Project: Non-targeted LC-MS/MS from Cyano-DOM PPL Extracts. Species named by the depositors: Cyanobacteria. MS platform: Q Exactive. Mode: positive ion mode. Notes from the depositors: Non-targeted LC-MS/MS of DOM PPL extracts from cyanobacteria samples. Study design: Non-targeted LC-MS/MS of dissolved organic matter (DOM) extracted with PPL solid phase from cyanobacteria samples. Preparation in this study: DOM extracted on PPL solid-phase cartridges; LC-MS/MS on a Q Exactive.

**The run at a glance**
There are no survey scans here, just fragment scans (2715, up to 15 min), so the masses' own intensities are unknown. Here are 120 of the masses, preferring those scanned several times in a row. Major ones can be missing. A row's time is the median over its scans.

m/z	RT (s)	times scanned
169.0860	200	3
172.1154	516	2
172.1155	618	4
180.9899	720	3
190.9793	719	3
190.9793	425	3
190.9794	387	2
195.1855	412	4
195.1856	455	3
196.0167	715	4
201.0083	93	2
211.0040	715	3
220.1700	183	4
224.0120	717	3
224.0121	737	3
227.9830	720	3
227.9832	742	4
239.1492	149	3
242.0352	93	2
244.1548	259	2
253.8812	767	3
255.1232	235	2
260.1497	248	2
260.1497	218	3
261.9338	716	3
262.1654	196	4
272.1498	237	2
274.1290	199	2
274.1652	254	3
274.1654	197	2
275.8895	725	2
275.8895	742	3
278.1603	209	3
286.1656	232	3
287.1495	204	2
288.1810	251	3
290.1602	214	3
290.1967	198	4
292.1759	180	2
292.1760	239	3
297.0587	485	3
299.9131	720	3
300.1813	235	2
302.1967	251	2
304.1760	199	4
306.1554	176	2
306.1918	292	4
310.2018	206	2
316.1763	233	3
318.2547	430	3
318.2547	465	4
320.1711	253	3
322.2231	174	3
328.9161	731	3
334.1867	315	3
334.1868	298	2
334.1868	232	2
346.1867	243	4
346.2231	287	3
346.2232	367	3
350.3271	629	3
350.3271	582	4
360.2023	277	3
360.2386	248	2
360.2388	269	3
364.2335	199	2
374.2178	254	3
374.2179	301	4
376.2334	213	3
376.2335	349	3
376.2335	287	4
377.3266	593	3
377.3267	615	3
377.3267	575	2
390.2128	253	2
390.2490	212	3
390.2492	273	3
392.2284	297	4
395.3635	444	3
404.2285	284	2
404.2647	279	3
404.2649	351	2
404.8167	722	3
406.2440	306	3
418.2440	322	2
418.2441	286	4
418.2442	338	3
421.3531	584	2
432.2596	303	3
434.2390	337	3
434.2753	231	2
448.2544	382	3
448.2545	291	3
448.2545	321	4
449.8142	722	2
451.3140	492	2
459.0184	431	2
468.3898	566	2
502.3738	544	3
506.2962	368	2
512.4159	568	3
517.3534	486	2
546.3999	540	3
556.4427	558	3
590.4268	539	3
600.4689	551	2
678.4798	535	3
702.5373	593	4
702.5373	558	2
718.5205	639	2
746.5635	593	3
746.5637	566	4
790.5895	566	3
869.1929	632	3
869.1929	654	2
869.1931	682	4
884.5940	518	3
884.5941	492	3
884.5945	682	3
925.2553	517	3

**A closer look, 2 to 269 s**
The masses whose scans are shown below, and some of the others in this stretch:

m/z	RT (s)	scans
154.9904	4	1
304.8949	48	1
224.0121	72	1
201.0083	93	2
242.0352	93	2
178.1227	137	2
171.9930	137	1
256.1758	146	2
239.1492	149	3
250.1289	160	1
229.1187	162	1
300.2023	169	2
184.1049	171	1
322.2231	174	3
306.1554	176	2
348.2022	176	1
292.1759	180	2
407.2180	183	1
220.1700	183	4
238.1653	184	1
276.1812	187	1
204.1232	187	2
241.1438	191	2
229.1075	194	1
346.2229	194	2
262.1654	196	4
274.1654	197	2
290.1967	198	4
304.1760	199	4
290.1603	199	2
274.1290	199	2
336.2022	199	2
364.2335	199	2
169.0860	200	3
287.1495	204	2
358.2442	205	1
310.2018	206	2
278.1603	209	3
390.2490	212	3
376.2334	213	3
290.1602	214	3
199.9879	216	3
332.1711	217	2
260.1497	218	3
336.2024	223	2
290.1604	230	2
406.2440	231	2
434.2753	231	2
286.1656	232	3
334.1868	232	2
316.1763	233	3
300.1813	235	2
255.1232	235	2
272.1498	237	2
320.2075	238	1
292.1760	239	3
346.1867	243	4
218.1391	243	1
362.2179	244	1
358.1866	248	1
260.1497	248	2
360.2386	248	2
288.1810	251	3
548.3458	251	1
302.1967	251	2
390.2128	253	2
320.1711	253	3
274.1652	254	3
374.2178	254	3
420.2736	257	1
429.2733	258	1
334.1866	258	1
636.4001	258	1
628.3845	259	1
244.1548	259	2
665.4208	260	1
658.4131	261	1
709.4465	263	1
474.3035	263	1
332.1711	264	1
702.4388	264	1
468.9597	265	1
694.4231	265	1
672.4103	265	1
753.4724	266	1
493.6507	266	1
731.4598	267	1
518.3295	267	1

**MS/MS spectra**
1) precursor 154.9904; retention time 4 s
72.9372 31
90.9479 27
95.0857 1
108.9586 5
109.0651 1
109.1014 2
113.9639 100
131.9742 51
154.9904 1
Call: Likely inorganic or metal-containing ion.

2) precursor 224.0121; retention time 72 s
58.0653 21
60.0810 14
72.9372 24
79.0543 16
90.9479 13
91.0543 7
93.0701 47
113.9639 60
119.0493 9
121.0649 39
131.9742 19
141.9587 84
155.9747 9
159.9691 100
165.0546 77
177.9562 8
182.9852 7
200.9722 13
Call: Likely inorganic or metal-containing ion.

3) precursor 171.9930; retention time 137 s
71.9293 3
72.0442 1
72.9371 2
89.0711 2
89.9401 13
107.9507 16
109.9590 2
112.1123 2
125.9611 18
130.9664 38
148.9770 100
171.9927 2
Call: Likely inorganic or metal-containing ion.

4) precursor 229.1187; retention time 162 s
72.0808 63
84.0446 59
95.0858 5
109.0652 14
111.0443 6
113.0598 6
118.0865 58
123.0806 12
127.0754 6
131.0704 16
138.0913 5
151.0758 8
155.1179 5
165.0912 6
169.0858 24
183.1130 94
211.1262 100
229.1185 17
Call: C10H17N2O4+; most likely C10H16N2O4 as [M+H]+. No structure assigned. Likely class: Carboxylic acids and derivatives.
Peak assignments: 72.0808 C4H10N+; 84.0446 C4H6NO+; 95.0858 C7H11+; 109.0652 C7H9O+; 111.0443 C6H7O2+; 113.0598 C6H9O2+; 118.0865 C5H12NO2+; 123.0806 C8H11O+; 127.0754 C7H11O2+; 131.0704 C6H11O3+ (loss of C4H6N2O); 138.0913 C8H12NO+ (loss of C2H5NO3); 151.0758 C9H11O2+ (loss of CH6N2O2); 155.1179 C8H15N2O+ (loss of C2H2O3); 169.0858 C9H13O3+ (loss of CH4N2O); 183.1130 C9H15N2O2+ (loss of CH2O2); 229.1185 C10H17N2O4+ (precursor)
Chance of each structure: Pyroglutamylvaline, CC(C)C(NC(=O)C1CCC(=O)N1)C(=O)O as [M+H]+ 0.20; H-glu-val-oh, CC(C)C(NC(=O)C(N)CCC(=O)O)C(=O)O as [M+H-H2O]+ 0.06; none of these 0.74

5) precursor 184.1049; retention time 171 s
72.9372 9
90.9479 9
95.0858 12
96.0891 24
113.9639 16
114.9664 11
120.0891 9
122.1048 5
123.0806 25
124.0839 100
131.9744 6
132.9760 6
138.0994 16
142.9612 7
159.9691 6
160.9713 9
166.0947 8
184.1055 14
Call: Ion formula probably C10H15O3+. What was isolated is the M+1 isotope of that ion.

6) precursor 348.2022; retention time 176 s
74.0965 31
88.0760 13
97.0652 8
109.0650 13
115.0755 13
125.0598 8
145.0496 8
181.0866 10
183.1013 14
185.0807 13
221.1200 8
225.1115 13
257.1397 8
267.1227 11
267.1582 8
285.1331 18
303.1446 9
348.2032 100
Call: Losses from the precursor: C2H7N to 303.1446, C3H9NO2 to 257.1397. Candidate ion formulas, none certain: C16H30NO7+, score 0.68. Under C16H30NO7+: peaks explained: 303.1446 C14H23O7+, 285.1331 C14H21O6+, 267.1582 C15H23O4+, 267.1227 C14H19O5+, 257.1397 C13H21O5+, 185.0807 C9H13O4+, 183.1013 C10H15O3+, 181.0866 C10H13O3+, 145.0496 C6H9O4+, 125.0598 C7H9O2+, 115.0755 C6H11O2+, 109.0650 C7H9O+, 97.0652 C6H9O+.

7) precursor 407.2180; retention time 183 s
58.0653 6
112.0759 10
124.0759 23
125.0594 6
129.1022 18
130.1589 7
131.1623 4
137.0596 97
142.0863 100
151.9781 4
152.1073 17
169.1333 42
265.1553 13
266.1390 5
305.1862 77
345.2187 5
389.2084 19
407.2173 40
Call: Ion formula probably C21H31N2O6+.
Peak assignments: 58.0653 C3H8N+; 112.0759 C6H10NO+; 124.0759 C7H10NO+; 125.0594 C7H9O2+; 129.1022 C6H13N2O+; 130.1589 C8H20N+; 137.0596 C8H9O2+; 142.0863 C7H12NO2+; 152.1073 C9H14NO+; 169.1333 C9H17N2O+; 265.1553 C14H21N2O3+; 266.1390 C14H20NO4+; 305.1862 C17H25N2O3+; 345.2187 C20H29N2O3+ (loss of CH2O3); 389.2084 C21H29N2O5+ (loss of H2O); 407.2173 C21H31N2O6+ (precursor)

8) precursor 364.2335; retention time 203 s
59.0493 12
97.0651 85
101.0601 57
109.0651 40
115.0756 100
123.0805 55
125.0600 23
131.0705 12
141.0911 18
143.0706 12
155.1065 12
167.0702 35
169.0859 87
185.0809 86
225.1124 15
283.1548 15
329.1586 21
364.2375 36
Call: C17H34NO7+; most likely C17H30O7 as [M+NH4]+. No structure assigned.
Peak assignments: 59.0493 C3H7O+; 97.0651 C6H9O+; 101.0601 C5H9O2+; 109.0651 C7H9O+; 115.0756 C6H11O2+; 123.0805 C8H11O+; 125.0600 C7H9O2+; 131.0705 C6H11O3+; 141.0911 C8H13O2+; 143.0706 C7H11O3+; 155.1065 C9H15O2+; 167.0702 C9H11O3+; 169.0859 C9H13O3+; 185.0809 C9H13O4+; 283.1548 C15H23O5+; 364.2375 C17H34NO7+ (precursor)

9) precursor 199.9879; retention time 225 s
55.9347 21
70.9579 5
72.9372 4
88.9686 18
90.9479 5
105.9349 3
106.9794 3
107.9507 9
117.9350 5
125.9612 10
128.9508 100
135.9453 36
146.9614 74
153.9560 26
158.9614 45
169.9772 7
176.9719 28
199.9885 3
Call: Likely inorganic or metal-containing ion.

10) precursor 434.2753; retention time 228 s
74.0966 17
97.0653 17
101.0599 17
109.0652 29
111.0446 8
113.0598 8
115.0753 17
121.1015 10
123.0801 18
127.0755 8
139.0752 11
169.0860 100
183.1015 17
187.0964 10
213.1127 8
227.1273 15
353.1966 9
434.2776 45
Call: C21H40NO8+; most likely C21H36O8 as [M+NH4]+. No structure assigned.
Peak assignments: 97.0653 C6H9O+; 101.0599 C5H9O2+; 109.0652 C7H9O+; 111.0446 C6H7O2+; 113.0598 C6H9O2+; 115.0753 C6H11O2+; 121.1015 C9H13+; 123.0801 C8H11O+; 127.0755 C7H11O2+; 139.0752 C8H11O2+; 169.0860 C9H13O3+; 183.1015 C10H15O3+; 187.0964 C9H15O4+; 213.1127 C11H17O4+; 227.1273 C12H19O4+; 353.1966 C19H29O6+; 434.2776 C21H40NO8+ (precursor)

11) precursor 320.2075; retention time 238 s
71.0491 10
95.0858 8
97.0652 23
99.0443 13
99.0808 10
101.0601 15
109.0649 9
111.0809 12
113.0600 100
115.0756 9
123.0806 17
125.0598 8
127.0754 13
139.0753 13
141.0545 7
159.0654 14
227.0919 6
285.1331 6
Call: Ion formula probably C15H30NO6+.
Peak assignments: 71.0491 C4H7O+; 95.0858 C7H11+; 97.0652 C6H9O+; 99.0443 C5H7O2+; 99.0808 C6H11O+; 101.0601 C5H9O2+; 109.0649 C7H9O+; 111.0809 C7H11O+; 113.0600 C6H9O2+; 115.0756 C6H11O2+; 123.0806 C8H11O+; 125.0598 C7H9O2+; 127.0754 C7H11O2+; 139.0753 C8H11O2+; 141.0545 C7H9O3+; 159.0654 C7H11O4+

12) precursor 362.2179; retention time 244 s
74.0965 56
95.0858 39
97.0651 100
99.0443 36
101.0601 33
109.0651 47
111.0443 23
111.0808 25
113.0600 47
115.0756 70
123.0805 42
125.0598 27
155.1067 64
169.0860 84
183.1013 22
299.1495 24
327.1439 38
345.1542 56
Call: Ion formula probably C17H32NO7+.
Peak assignments: 95.0858 C7H11+; 97.0651 C6H9O+; 99.0443 C5H7O2+; 101.0601 C5H9O2+; 109.0651 C7H9O+; 111.0443 C6H7O2+; 111.0808 C7H11O+; 113.0600 C6H9O2+; 115.0756 C6H11O2+; 123.0805 C8H11O+; 125.0598 C7H9O2+; 155.1067 C9H15O2+; 169.0860 C9H13O3+; 183.1013 C10H15O3+; 299.1495 C15H23O6+

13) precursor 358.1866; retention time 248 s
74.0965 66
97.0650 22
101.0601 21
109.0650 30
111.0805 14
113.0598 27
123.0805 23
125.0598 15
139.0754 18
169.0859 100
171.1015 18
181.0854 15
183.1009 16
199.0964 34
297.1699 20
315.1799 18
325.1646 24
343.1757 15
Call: Ion formula probably C17H28NO7+.
Peak assignments: 74.0965 C4H12N+; 97.0650 C6H9O+; 101.0601 C5H9O2+; 109.0650 C7H9O+; 111.0805 C7H11O+; 113.0598 C6H9O2+; 123.0805 C8H11O+; 125.0598 C7H9O2+; 139.0754 C8H11O2+; 169.0859 C9H13O3+; 171.1015 C9H15O3+; 181.0854 C10H13O3+; 183.1009 C10H15O3+; 199.0964 C10H15O4+; 297.1699 C16H25O5+ (loss of CH3NO2); 315.1799 C16H27O6+ (loss of HNCO)

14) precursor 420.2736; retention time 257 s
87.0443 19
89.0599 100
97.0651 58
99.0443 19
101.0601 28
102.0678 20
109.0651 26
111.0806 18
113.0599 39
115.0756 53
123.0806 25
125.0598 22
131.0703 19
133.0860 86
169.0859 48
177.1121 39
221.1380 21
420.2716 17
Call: Small ions: 125.0598 C7H9O2+, 123.0806 C8H11O+, 115.0756 C6H11O2+, 113.0599 C6H9O2+, 111.0806 C7H11O+, 109.0651 C7H9O+, 101.0601 C5H9O2+, 99.0443 C5H7O2+, 97.0651 C6H9O+, 89.0599 C4H9O2+, 87.0443 C4H7O2+. Candidate ion formulas, none certain: C24H38NO5+, score 0.39.

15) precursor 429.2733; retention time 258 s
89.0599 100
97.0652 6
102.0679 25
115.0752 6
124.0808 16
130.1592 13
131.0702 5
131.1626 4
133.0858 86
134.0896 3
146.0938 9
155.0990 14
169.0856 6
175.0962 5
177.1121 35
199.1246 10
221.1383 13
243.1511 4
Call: Small ions: 130.1592 C8H20N+, 97.0652 C6H9O+, 89.0599 C4H9O2+.

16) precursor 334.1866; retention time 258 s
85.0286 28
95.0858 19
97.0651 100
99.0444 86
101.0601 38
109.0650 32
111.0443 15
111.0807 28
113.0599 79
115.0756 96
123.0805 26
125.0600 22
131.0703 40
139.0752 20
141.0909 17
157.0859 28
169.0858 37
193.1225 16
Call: C15H28NO7+; most likely C15H24O7 as [M+NH4]+. No structure assigned.
Peak assignments: 85.0286 C4H5O2+; 95.0858 C7H11+; 97.0651 C6H9O+; 99.0444 C5H7O2+; 101.0601 C5H9O2+; 109.0650 C7H9O+; 111.0443 C6H7O2+; 111.0807 C7H11O+; 113.0599 C6H9O2+; 115.0756 C6H11O2+; 123.0805 C8H11O+; 125.0600 C7H9O2+; 131.0703 C6H11O3+; 139.0752 C8H11O2+; 141.0909 C8H13O2+; 157.0859 C8H13O3+; 169.0858 C9H13O3+; 193.1225 C12H17O2+

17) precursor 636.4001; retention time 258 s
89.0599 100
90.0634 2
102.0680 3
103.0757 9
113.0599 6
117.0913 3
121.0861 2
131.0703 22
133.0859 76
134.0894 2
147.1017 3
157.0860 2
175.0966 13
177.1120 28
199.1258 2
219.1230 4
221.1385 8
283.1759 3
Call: Small ions: 113.0599 C6H9O2+, 103.0757 C5H11O2+, 89.0599 C4H9O2+. Candidate ion formulas, none certain: C35H59NO7P+, score 0.12.

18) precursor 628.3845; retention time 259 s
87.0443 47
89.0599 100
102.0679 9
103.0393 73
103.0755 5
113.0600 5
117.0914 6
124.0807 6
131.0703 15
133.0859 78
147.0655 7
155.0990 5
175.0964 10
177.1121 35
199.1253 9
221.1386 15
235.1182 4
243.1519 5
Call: Small ions: 117.0914 C6H13O2+, 113.0600 C6H9O2+, 103.0755 C5H11O2+, 103.0393 C4H7O3+, 89.0599 C4H9O2+, 87.0443 C4H7O2+. Candidate ion formulas, none certain: C36H54NO8+, score 0.47; C29H59NO11P+, score 0.12.

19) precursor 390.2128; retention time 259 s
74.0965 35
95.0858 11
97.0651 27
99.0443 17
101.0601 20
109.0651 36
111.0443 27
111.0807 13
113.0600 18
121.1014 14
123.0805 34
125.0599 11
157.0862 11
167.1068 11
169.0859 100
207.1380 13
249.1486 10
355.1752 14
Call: The ion is C18H32NO8+.
Peak assignments: 95.0858 C7H11+; 97.0651 C6H9O+; 99.0443 C5H7O2+; 101.0601 C5H9O2+; 109.0651 C7H9O+; 111.0443 C6H7O2+; 111.0807 C7H11O+; 113.0600 C6H9O2+; 121.1014 C9H13+; 123.0805 C8H11O+; 125.0599 C7H9O2+; 157.0862 C8H13O3+; 167.1068 C10H15O2+; 169.0859 C9H13O3+; 207.1380 C13H19O2+; 249.1486 C15H21O3+; 355.1752 C18H27O7+ (loss of H2O + NH3)

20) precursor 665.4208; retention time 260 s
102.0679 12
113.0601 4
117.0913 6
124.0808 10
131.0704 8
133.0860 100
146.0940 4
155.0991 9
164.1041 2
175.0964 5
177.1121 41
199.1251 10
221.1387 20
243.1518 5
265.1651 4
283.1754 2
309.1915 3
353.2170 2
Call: Small ions: 131.0704 C6H11O3+, 117.0913 C6H13O2+.

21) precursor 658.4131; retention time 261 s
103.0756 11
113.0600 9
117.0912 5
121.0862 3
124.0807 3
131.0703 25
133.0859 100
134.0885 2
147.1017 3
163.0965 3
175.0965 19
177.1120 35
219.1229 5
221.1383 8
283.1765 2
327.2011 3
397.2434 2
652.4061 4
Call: Small ions: 117.0912 C6H13O2+, 113.0600 C6H9O2+, 103.0756 C5H11O2+.

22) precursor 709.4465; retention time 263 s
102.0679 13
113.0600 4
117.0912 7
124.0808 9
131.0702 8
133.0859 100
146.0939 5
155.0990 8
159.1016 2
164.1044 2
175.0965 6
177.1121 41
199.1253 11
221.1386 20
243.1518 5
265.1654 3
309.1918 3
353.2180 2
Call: Small ions: 117.0912 C6H13O2+. Candidate ion formulas, none certain: C39H66O9P+, score 0.19.

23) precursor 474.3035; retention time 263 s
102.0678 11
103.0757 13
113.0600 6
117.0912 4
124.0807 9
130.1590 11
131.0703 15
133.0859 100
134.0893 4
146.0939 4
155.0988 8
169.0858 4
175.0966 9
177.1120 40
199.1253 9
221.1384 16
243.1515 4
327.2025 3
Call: Small ions: 130.1590 C8H20N+, 113.0600 C6H9O2+, 103.0757 C5H11O2+.

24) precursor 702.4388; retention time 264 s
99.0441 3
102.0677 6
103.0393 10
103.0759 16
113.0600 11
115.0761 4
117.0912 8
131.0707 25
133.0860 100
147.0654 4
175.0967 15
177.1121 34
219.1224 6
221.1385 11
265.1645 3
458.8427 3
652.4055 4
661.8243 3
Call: Small ions: 131.0707 C6H11O3+, 117.0912 C6H13O2+, 113.0600 C6H9O2+, 103.0759 C5H11O2+, 103.0393 C4H7O3+. Candidate ion formulas, none certain: C43H60NO7+, score 0.33.

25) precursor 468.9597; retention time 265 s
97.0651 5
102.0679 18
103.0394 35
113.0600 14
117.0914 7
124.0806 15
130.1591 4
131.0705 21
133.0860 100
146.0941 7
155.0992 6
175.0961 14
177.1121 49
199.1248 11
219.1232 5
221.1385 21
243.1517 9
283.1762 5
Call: Small ions: 131.0705 C6H11O3+, 117.0914 C6H13O2+, 113.0600 C6H9O2+, 103.0394 C4H7O3+.

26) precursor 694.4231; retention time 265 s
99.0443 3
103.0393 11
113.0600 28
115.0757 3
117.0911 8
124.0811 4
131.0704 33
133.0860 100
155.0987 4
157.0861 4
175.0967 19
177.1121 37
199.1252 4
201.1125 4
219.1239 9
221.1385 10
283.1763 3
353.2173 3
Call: C30H64NO16+; most likely C30H60O16 as [M+NH4]+. No structure assigned.
Peak assignments: 103.0393 C4H7O3+; 113.0600 C6H9O2+; 117.0911 C6H13O2+; 131.0704 C6H11O3+; 175.0967 C8H15O4+; 177.1121 C8H17O4+; 219.1239 C10H19O5+; 221.1385 C10H21O5+

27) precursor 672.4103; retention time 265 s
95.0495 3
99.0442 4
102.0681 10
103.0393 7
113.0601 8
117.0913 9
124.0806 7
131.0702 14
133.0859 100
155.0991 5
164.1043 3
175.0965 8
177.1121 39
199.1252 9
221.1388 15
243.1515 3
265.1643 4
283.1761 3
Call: Small ions: 117.0913 C6H13O2+, 113.0601 C6H9O2+, 103.0393 C4H7O3+. Candidate ion formulas, none certain: C31H63NO12P+, score 0.24.

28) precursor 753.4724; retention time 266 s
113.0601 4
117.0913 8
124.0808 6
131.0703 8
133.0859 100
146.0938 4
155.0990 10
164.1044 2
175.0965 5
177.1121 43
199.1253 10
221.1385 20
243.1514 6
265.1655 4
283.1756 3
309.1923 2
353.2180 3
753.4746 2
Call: Candidate ion formulas, none certain: C41H70O10P+, score 0.58. If right, neutral C41H69O10P, [M+H]+. Under C41H70O10P+: assigned product ions: 265.1655 C12H25O6+, 175.0965 C8H15O4+, 131.0703 C6H11O3+, 117.0913 C6H13O2+, 113.0601 C6H9O2+.

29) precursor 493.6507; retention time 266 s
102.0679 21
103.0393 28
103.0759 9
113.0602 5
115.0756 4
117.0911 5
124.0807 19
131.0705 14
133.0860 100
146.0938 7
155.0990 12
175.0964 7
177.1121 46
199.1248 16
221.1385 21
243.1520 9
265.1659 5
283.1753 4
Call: Small ions: 131.0705 C6H11O3+, 113.0602 C6H9O2+, 103.0759 C5H11O2+, 103.0393 C4H7O3+.

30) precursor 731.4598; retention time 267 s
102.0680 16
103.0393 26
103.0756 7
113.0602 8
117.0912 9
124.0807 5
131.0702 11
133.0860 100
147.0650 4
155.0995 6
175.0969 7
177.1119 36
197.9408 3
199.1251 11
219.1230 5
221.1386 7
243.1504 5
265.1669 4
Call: Small ions: 117.0912 C6H13O2+, 113.0602 C6H9O2+, 103.0756 C5H11O2+, 103.0393 C4H7O3+.

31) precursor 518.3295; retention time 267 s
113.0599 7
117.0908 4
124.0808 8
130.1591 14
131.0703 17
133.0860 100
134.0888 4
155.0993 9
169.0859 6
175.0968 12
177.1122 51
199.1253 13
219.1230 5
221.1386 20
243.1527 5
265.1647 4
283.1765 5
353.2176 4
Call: Small ions: 130.1591 C8H20N+, 113.0599 C6H9O2+.

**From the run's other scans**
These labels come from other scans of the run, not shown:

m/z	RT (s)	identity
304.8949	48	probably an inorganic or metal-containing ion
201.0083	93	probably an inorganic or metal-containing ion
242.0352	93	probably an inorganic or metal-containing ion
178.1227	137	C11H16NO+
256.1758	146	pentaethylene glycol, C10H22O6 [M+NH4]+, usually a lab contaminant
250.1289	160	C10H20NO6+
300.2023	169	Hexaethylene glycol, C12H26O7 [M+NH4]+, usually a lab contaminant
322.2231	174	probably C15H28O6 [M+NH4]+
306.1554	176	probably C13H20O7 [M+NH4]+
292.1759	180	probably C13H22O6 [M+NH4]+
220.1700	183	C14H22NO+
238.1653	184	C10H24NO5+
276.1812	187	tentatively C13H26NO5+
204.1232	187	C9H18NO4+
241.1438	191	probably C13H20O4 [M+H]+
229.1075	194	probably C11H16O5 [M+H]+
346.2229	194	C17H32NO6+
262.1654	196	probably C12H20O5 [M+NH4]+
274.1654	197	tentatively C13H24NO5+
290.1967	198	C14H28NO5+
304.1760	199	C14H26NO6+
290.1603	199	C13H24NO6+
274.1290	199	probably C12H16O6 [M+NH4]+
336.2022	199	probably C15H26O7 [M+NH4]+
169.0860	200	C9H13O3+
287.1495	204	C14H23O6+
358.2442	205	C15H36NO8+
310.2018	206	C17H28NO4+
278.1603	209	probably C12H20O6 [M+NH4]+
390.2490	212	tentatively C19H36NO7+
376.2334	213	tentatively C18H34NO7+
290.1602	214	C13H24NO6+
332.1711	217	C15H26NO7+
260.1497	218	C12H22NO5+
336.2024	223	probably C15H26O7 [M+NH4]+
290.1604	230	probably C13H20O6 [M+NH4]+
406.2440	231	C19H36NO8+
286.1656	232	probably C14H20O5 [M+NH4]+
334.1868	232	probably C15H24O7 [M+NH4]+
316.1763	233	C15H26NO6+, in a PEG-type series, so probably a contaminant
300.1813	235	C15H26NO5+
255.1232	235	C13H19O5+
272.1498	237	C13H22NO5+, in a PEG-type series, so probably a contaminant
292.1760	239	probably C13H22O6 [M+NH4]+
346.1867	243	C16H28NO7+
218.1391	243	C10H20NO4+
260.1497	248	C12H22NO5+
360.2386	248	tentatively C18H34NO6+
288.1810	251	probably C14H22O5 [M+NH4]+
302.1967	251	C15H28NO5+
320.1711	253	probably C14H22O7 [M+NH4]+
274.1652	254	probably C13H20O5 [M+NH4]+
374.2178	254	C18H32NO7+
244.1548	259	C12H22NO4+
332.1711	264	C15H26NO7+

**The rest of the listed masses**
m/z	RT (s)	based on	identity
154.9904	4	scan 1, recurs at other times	probably an inorganic or metal-containing ion (perhaps background, or a peak's tail)
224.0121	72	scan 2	probably an inorganic or metal-containing ion
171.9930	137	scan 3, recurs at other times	probably an inorganic or metal-containing ion (perhaps background, or a peak's tail)
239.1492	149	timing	probably [M+H]+ of the molecule that gives 256.1758 (pentaethylene glycol), usually a lab contaminant
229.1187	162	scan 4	probably C10H16N2O4 [M+H]+
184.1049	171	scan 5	perhaps an isotope peak of C10H15O3+
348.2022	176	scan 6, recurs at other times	unlabelled (perhaps background, or a peak's tail)
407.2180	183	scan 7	tentatively C21H31N2O6+
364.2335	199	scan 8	probably C17H30O7 [M+NH4]+
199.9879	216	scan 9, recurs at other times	probably an inorganic or metal-containing ion (perhaps background, or a peak's tail)
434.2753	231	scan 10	probably C21H36O8 [M+NH4]+
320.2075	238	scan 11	tentatively C15H30NO6+
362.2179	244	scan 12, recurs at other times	tentatively C17H32NO7+ (perhaps background, or a peak's tail)
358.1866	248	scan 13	tentatively C17H28NO7+
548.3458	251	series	probably a PEG-type polymer or detergent, in a series with steps of C2H4O
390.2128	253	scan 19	C18H32NO8+
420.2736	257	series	probably a PEG-type polymer or detergent, in a series with steps of C2H4O
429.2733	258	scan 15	unlabelled
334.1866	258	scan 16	probably C15H24O7 [M+NH4]+
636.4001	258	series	probably a PEG-type polymer or detergent, in a series with steps of C2H4O
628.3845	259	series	probably a PEG-type polymer or detergent, in a series with steps of C2H4O
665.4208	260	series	probably a PEG-type polymer or detergent, in a series with steps of C2H4O
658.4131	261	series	probably a PEG-type polymer or detergent, in a series with steps of C2H4O
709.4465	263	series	probably a PEG-type polymer or detergent, in a series with steps of C2H4O
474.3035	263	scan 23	unlabelled
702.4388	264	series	probably a PEG-type polymer or detergent, in a series with steps of C2H4O
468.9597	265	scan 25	unlabelled
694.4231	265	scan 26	probably C30H60O16 [M+NH4]+
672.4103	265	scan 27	unlabelled
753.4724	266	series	probably a PEG-type polymer or detergent, in a series with steps of C2H4O
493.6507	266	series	probably a PEG-type polymer or detergent, in a series with steps of C2H4O
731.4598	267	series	probably a PEG-type polymer or detergent, in a series with steps of C2H4O
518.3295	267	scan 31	unlabelled

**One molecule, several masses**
- At 146 s, 2 masses probably come from one molecule, pentaethylene glycol (C10H22O6), usually a lab contaminant: 256.1758 [M+NH4]+ and 239.1492 [M+H]+.